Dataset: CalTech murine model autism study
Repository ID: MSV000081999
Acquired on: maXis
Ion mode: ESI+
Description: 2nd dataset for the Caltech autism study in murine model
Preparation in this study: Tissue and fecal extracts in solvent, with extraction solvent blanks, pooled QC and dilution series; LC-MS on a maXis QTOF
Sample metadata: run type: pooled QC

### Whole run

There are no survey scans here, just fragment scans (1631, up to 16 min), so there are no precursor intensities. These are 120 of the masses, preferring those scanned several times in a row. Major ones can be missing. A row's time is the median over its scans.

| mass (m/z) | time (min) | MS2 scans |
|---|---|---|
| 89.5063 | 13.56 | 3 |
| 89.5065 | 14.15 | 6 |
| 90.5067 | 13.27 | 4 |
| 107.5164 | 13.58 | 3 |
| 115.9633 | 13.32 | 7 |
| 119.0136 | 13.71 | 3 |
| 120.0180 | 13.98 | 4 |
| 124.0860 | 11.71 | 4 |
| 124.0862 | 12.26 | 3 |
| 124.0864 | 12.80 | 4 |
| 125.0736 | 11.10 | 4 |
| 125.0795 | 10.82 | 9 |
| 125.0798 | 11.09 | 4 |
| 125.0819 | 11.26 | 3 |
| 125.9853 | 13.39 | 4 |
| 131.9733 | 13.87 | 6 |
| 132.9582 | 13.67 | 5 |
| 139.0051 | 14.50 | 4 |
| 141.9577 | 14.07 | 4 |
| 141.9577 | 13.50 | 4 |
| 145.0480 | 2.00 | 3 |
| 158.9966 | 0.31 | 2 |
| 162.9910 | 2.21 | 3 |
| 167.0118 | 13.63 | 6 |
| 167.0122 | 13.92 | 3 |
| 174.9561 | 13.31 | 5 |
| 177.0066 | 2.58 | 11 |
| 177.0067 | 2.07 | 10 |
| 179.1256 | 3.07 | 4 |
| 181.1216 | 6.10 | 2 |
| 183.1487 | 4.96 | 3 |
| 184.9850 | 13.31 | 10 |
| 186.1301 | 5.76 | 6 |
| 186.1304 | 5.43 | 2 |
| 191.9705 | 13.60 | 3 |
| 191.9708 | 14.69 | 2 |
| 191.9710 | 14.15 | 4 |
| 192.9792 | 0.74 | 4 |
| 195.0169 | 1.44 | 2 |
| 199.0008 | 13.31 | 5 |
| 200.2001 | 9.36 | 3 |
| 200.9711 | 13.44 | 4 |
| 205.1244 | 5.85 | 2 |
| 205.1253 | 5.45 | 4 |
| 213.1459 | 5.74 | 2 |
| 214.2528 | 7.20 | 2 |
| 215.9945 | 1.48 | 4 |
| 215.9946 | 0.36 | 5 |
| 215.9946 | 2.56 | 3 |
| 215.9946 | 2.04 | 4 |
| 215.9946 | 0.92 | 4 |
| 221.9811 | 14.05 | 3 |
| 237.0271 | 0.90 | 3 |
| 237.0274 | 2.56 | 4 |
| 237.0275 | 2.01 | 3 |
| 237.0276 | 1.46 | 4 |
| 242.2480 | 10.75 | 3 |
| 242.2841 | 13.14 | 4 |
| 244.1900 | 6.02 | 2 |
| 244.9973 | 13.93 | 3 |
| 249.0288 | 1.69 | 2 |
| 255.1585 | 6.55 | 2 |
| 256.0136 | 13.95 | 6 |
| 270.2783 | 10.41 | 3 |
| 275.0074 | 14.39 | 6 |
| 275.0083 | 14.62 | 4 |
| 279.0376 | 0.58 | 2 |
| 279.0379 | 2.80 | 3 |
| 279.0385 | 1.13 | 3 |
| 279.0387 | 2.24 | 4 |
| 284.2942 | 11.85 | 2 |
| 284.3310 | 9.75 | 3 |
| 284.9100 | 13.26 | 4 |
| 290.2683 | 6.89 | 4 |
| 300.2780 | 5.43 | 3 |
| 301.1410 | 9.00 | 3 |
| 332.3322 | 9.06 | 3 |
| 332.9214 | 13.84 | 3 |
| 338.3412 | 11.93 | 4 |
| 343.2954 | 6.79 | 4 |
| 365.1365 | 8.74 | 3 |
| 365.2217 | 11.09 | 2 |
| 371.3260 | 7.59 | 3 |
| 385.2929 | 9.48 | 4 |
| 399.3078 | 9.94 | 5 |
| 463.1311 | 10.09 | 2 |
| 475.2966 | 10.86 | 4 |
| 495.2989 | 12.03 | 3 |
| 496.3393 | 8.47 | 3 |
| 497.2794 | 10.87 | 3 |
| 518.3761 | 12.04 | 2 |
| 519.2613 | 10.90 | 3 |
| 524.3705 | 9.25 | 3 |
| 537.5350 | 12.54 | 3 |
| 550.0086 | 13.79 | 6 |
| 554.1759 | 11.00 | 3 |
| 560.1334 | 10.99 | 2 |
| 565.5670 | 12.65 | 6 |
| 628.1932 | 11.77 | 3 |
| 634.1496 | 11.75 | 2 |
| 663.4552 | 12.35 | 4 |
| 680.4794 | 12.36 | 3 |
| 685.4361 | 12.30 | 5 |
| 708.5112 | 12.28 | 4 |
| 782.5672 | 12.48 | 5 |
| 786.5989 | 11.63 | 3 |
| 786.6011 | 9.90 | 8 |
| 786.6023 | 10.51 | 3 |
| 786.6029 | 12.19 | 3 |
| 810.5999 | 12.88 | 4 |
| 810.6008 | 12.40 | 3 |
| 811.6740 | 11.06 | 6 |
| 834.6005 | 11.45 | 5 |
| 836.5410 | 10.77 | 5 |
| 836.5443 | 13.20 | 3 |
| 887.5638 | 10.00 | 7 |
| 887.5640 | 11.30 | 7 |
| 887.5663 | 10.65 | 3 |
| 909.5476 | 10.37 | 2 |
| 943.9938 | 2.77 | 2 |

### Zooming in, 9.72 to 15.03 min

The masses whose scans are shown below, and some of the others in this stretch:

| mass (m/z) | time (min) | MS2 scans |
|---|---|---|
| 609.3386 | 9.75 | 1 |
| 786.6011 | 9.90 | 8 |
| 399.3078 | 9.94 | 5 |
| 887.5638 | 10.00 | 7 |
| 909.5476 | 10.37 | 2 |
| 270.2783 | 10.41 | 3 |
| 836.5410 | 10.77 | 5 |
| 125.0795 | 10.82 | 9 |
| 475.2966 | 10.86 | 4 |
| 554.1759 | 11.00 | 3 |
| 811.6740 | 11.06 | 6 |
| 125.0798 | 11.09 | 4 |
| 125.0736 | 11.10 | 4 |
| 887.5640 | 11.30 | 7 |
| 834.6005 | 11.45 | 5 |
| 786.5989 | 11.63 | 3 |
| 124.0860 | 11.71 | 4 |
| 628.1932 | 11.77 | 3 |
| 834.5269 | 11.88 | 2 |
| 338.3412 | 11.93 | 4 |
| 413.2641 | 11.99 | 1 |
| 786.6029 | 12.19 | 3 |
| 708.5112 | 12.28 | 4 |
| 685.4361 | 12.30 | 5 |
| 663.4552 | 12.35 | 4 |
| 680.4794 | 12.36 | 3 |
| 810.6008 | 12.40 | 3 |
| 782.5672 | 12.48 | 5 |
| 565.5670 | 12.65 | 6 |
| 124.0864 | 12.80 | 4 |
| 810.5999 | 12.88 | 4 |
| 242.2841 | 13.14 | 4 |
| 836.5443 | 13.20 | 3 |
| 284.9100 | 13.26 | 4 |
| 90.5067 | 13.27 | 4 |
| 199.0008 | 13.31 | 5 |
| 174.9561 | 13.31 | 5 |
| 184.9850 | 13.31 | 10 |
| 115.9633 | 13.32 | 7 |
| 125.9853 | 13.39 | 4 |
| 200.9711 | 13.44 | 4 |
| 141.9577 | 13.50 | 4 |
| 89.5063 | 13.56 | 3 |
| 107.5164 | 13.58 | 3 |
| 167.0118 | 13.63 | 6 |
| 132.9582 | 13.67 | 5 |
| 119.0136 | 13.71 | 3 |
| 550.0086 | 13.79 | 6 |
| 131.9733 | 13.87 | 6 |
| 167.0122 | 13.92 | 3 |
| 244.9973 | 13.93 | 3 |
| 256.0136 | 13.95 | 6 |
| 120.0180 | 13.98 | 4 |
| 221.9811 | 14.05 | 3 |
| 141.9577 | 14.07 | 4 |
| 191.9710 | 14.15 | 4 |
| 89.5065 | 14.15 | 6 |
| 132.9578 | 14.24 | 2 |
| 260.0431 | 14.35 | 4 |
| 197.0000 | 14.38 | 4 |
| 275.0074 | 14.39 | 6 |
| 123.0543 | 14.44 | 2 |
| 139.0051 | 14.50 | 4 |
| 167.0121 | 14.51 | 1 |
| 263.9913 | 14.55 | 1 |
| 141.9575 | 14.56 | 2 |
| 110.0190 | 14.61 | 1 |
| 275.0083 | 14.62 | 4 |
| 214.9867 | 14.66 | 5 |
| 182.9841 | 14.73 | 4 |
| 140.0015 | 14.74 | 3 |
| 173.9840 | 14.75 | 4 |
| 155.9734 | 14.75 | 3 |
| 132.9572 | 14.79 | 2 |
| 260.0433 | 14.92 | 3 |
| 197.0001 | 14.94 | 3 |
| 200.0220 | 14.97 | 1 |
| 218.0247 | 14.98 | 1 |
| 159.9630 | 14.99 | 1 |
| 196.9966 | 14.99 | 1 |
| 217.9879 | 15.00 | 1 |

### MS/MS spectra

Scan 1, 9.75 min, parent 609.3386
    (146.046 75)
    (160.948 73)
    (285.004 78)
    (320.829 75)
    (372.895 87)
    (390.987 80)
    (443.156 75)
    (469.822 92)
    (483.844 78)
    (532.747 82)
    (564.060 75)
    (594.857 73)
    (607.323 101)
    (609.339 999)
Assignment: Ion formula probably C34H50NaO8+. Another ion of the same compound would help confirm this.

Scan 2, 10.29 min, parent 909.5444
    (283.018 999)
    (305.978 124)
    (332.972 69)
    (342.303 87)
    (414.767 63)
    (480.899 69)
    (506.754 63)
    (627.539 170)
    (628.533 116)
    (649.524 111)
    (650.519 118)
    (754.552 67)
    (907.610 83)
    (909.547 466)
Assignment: Probably PI 38:4, C47H83O13P, as [M+Na]+. Confidence 0.74.

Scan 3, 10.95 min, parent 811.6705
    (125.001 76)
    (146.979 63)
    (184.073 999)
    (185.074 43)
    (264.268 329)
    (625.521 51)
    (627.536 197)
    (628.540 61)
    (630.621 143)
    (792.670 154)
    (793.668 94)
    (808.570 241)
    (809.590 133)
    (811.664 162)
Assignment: Probably SM 42:3;O2, C47H91N2O6P, as [M+H]+. Confidence 0.74.

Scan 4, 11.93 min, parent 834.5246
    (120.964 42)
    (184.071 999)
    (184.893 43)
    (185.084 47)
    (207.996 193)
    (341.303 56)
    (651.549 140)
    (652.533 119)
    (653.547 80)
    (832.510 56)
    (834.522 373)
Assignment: Ion formula probably C44H78NNaO10P+. Confidence 0.57. Likely class: Glycerophospholipids.

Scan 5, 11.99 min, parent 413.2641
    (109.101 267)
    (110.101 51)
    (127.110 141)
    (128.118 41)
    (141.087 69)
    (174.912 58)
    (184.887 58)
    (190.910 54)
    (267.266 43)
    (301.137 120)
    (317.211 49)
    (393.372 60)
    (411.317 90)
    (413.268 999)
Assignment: Ion formula probably C24H38NaO4+. This scan alone may not settle the call.

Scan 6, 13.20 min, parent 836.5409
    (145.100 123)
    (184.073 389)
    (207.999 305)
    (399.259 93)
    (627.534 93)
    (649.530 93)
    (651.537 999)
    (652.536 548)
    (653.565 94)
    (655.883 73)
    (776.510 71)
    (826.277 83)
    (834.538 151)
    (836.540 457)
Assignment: Ion formula probably C46H79NO10P+.

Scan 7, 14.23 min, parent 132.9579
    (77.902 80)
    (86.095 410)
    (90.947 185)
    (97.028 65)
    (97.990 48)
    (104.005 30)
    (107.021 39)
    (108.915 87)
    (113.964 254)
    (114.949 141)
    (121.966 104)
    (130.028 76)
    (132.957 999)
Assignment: Probably not a sample metabolite as such: iron adduct ion, FeC2H5O3+. Confidence 0.97.

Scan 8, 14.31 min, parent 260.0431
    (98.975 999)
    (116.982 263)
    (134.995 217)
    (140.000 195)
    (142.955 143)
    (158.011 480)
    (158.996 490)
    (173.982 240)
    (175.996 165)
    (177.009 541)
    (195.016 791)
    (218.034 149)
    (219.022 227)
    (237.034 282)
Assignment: Probably not a sample metabolite as such: calcium adduct ion, CaC8H14NO6+. This scan alone may not settle the call. Confidence 0.92.

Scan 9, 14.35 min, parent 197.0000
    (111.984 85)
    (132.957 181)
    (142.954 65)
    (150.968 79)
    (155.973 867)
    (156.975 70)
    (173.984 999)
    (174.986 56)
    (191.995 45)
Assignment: Reads as inorganic or metal-containing ion. Confidence 0.80.

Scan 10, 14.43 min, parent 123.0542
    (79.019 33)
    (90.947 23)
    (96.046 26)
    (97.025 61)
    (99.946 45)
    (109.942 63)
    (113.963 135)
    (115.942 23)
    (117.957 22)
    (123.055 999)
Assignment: Ion formula probably C6H7N2O+.

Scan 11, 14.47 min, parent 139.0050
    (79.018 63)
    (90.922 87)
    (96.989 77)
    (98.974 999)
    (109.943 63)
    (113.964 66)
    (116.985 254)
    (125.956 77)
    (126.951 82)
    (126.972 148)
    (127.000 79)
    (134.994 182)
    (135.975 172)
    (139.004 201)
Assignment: Ion formula probably C3H7O4S+. This scan alone may not settle the call. Confidence 0.70.
Ranked candidates for C3H6O4S [M+H]+: 4-methyl-1,3,2-dioxathiolane 2,2-dioxide, CC1COS(=O)(=O)O1: 0.06 | 1,3,2-dioxathiane 2,2-dioxide, O=S1(=O)OCCCO1: 0.06 | not listed: 0.88

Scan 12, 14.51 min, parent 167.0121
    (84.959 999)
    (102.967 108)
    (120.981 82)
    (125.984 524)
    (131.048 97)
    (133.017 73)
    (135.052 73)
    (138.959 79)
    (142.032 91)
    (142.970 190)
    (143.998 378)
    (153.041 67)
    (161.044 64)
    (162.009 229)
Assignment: Reads as inorganic or metal-containing ion. Confidence 0.80.

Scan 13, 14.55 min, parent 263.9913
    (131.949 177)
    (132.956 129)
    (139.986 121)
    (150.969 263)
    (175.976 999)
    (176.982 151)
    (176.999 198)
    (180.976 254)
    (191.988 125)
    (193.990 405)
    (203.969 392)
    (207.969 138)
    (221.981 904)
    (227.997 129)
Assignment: Precursor loses C2H2O to 221.981, C2H4O2 to 203.969, C5H8O4 to 131.949.

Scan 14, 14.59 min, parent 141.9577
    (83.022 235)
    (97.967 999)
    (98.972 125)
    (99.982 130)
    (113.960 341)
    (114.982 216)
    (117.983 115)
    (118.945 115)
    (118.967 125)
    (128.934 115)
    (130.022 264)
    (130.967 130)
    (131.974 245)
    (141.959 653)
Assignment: Reads as inorganic or metal-containing ion. This scan alone may not settle the call. Confidence 0.77.

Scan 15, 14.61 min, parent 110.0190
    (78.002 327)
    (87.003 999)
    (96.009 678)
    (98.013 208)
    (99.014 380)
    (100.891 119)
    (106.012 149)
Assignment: Reads as inorganic or metal-containing ion. This scan alone may not settle the call. Confidence 0.79.

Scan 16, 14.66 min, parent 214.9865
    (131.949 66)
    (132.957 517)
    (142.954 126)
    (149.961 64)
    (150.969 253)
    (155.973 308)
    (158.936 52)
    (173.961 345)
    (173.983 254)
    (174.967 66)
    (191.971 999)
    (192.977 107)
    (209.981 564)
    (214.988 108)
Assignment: Reads as inorganic or metal-containing ion. Confidence 0.80.

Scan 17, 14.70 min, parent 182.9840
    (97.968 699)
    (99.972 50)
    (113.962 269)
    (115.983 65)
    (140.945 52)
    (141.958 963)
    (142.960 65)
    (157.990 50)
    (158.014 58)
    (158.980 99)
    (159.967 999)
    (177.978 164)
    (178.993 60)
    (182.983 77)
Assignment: Reads as inorganic or metal-containing ion. Confidence 0.80.

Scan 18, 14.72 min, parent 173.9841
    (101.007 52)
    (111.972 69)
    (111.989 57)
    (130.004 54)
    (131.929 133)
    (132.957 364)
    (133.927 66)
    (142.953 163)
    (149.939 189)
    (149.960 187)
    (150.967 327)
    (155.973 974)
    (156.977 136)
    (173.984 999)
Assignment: Reads as inorganic or metal-containing ion. Confidence 0.80.

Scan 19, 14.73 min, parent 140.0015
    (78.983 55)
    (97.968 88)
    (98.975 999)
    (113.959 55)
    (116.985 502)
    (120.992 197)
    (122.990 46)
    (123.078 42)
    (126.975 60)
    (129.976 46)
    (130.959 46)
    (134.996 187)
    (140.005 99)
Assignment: Reads as inorganic or metal-containing ion. Confidence 0.80.

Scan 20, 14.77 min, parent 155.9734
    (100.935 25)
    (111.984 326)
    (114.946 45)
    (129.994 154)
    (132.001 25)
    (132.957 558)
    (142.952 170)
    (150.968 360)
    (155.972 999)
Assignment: Reads as inorganic or metal-containing ion. Confidence 0.80.

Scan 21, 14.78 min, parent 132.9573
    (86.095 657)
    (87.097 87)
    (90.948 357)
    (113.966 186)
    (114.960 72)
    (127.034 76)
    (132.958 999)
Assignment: Probably not a sample metabolite as such: iron adduct ion, FeC2H5O3+. This scan alone may not settle the call. Confidence 0.95.

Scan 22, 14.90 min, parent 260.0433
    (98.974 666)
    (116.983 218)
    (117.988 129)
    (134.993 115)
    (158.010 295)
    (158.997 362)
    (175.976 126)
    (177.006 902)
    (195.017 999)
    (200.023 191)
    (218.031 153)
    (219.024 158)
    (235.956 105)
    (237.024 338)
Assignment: Probably not a sample metabolite as such: calcium adduct ion, CaC8H14NO6+. This scan alone may not settle the call. Confidence 0.93.

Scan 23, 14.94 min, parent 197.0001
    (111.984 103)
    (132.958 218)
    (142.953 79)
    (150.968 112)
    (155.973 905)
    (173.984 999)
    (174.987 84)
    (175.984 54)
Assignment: Reads as inorganic or metal-containing ion. Confidence 0.80.

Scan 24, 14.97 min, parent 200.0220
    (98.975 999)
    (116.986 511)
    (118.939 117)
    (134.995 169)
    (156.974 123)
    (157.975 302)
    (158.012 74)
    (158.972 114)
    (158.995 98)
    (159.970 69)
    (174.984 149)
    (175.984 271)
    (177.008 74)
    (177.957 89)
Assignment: Reads as inorganic or metal-containing ion. Confidence 0.80.

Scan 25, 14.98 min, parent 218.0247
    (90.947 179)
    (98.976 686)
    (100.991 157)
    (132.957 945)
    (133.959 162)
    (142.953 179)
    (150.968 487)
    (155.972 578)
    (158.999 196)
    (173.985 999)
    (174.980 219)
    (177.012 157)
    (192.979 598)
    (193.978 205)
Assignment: Reads as inorganic or metal-containing ion. This scan alone may not settle the call. Confidence 0.78.

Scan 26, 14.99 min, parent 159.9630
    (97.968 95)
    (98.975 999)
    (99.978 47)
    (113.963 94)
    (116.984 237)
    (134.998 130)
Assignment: Reads as inorganic or metal-containing ion. Confidence 0.80.

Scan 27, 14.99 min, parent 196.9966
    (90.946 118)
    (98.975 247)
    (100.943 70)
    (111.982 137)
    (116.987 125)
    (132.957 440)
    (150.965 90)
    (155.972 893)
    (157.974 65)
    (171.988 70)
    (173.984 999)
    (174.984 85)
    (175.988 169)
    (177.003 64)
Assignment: Reads as inorganic or metal-containing ion. Confidence 0.80.

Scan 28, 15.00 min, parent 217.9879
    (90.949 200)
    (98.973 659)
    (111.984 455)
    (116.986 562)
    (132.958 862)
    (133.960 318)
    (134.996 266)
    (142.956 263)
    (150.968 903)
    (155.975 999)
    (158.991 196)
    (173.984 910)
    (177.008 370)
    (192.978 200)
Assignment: Reads as inorganic or metal-containing ion. Confidence 0.80.

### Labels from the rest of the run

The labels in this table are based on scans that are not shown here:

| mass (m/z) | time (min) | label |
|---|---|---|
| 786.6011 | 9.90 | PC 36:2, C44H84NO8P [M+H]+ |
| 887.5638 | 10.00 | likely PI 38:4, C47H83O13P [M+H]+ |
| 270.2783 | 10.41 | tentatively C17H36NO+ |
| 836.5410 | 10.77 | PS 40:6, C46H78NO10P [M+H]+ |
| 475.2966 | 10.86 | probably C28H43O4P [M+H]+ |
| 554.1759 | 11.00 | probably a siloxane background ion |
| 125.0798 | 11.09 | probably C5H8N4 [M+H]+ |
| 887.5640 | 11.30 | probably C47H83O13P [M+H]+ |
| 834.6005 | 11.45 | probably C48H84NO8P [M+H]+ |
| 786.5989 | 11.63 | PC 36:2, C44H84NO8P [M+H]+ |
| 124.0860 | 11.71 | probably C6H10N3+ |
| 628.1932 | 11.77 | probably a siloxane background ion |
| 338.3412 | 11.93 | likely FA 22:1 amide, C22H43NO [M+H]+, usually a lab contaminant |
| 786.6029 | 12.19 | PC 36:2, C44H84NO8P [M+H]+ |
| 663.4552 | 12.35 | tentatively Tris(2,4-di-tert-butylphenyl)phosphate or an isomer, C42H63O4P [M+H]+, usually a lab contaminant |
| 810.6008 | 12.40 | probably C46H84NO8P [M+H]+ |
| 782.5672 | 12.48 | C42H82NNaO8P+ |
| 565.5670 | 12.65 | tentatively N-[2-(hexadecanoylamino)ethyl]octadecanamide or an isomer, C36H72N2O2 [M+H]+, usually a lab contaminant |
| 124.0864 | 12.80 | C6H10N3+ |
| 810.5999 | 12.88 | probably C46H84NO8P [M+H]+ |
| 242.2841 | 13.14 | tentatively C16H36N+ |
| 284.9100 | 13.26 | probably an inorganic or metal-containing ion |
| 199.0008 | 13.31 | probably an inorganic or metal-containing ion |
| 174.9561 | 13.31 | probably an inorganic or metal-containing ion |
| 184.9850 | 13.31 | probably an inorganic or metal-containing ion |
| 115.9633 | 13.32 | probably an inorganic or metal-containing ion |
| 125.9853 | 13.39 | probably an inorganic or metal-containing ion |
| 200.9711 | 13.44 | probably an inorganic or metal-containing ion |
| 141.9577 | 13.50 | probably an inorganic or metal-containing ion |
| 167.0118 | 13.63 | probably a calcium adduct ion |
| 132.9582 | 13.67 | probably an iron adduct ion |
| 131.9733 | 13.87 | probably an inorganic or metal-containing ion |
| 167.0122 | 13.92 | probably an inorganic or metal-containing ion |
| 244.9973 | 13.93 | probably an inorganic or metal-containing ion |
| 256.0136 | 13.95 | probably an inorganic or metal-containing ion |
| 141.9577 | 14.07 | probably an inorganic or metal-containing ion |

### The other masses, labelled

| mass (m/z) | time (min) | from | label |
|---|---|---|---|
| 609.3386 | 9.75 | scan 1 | tentatively C34H50NaO8+ |
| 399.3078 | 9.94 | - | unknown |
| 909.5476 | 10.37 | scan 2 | likely PI 38:4, C47H83O13P [M+Na]+ |
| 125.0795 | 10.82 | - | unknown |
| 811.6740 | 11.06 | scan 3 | likely SM 42:3;O2, C47H91N2O6P [M+H]+ |
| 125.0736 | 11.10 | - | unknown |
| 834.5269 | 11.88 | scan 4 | tentatively C44H78NNaO10P+ |
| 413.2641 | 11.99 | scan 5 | tentatively C24H38NaO4+ |
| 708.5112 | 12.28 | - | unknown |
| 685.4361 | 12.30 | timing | probably [M+Na]+ of the molecule that gives 663.4552 (tentatively Tris(2,4-di-tert-butylphenyl)phosphate or an isomer), usually a lab contaminant |
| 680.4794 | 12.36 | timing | probably [M+NH4]+ of the molecule that gives 663.4552 (tentatively Tris(2,4-di-tert-butylphenyl)phosphate or an isomer), usually a lab contaminant |
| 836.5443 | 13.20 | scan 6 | tentatively C46H79NO10P+ |
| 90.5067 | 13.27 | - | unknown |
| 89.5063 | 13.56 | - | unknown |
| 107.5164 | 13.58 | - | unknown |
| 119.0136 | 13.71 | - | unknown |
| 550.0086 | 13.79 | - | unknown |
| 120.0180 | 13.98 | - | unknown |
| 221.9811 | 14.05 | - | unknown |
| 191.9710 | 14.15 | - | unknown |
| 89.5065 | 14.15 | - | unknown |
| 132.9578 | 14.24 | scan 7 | probably an iron adduct ion |
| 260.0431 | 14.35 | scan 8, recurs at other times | probably a calcium adduct ion (perhaps background, or a peak's tail) |
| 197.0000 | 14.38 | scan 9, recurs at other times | probably an inorganic or metal-containing ion (perhaps background, or a peak's tail) |
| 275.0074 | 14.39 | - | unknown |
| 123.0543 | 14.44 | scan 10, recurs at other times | tentatively C6H7N2O+ (perhaps background, or a peak's tail) |
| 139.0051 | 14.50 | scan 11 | tentatively C3H7O4S+ |
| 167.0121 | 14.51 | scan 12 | probably an inorganic or metal-containing ion |
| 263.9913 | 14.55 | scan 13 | unknown |
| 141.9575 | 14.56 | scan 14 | probably an inorganic or metal-containing ion |
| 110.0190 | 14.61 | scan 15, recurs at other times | probably an inorganic or metal-containing ion (perhaps background, or a peak's tail) |
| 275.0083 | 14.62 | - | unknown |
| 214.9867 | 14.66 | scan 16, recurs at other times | probably an inorganic or metal-containing ion (perhaps background, or a peak's tail) |
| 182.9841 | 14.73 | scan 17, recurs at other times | probably an inorganic or metal-containing ion (perhaps background, or a peak's tail) |
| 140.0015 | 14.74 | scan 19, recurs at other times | probably an inorganic or metal-containing ion (perhaps background, or a peak's tail) |
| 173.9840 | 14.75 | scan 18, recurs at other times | probably an inorganic or metal-containing ion (perhaps background, or a peak's tail) |
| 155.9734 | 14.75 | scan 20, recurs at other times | probably an inorganic or metal-containing ion (perhaps background, or a peak's tail) |
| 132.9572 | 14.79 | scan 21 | probably an iron adduct ion |
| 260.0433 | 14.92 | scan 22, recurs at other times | probably a calcium adduct ion (perhaps background, or a peak's tail) |
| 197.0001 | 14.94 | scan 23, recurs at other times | probably an inorganic or metal-containing ion (perhaps background, or a peak's tail) |
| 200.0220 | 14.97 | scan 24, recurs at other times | probably an inorganic or metal-containing ion (perhaps background, or a peak's tail) |
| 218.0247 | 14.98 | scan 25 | probably an inorganic or metal-containing ion |
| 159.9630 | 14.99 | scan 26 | probably an inorganic or metal-containing ion |
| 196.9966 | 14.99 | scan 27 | probably an inorganic or metal-containing ion |
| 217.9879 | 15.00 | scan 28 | probably an inorganic or metal-containing ion |

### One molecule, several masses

- At 12.35 min, 3 masses probably come from one molecule, tentatively Tris(2,4-di-tert-butylphenyl)phosphate or an isomer (C42H63O4P), usually a lab contaminant: 663.4552 [M+H]+, 685.4361 [M+Na]+ and 680.4794 [M+NH4]+.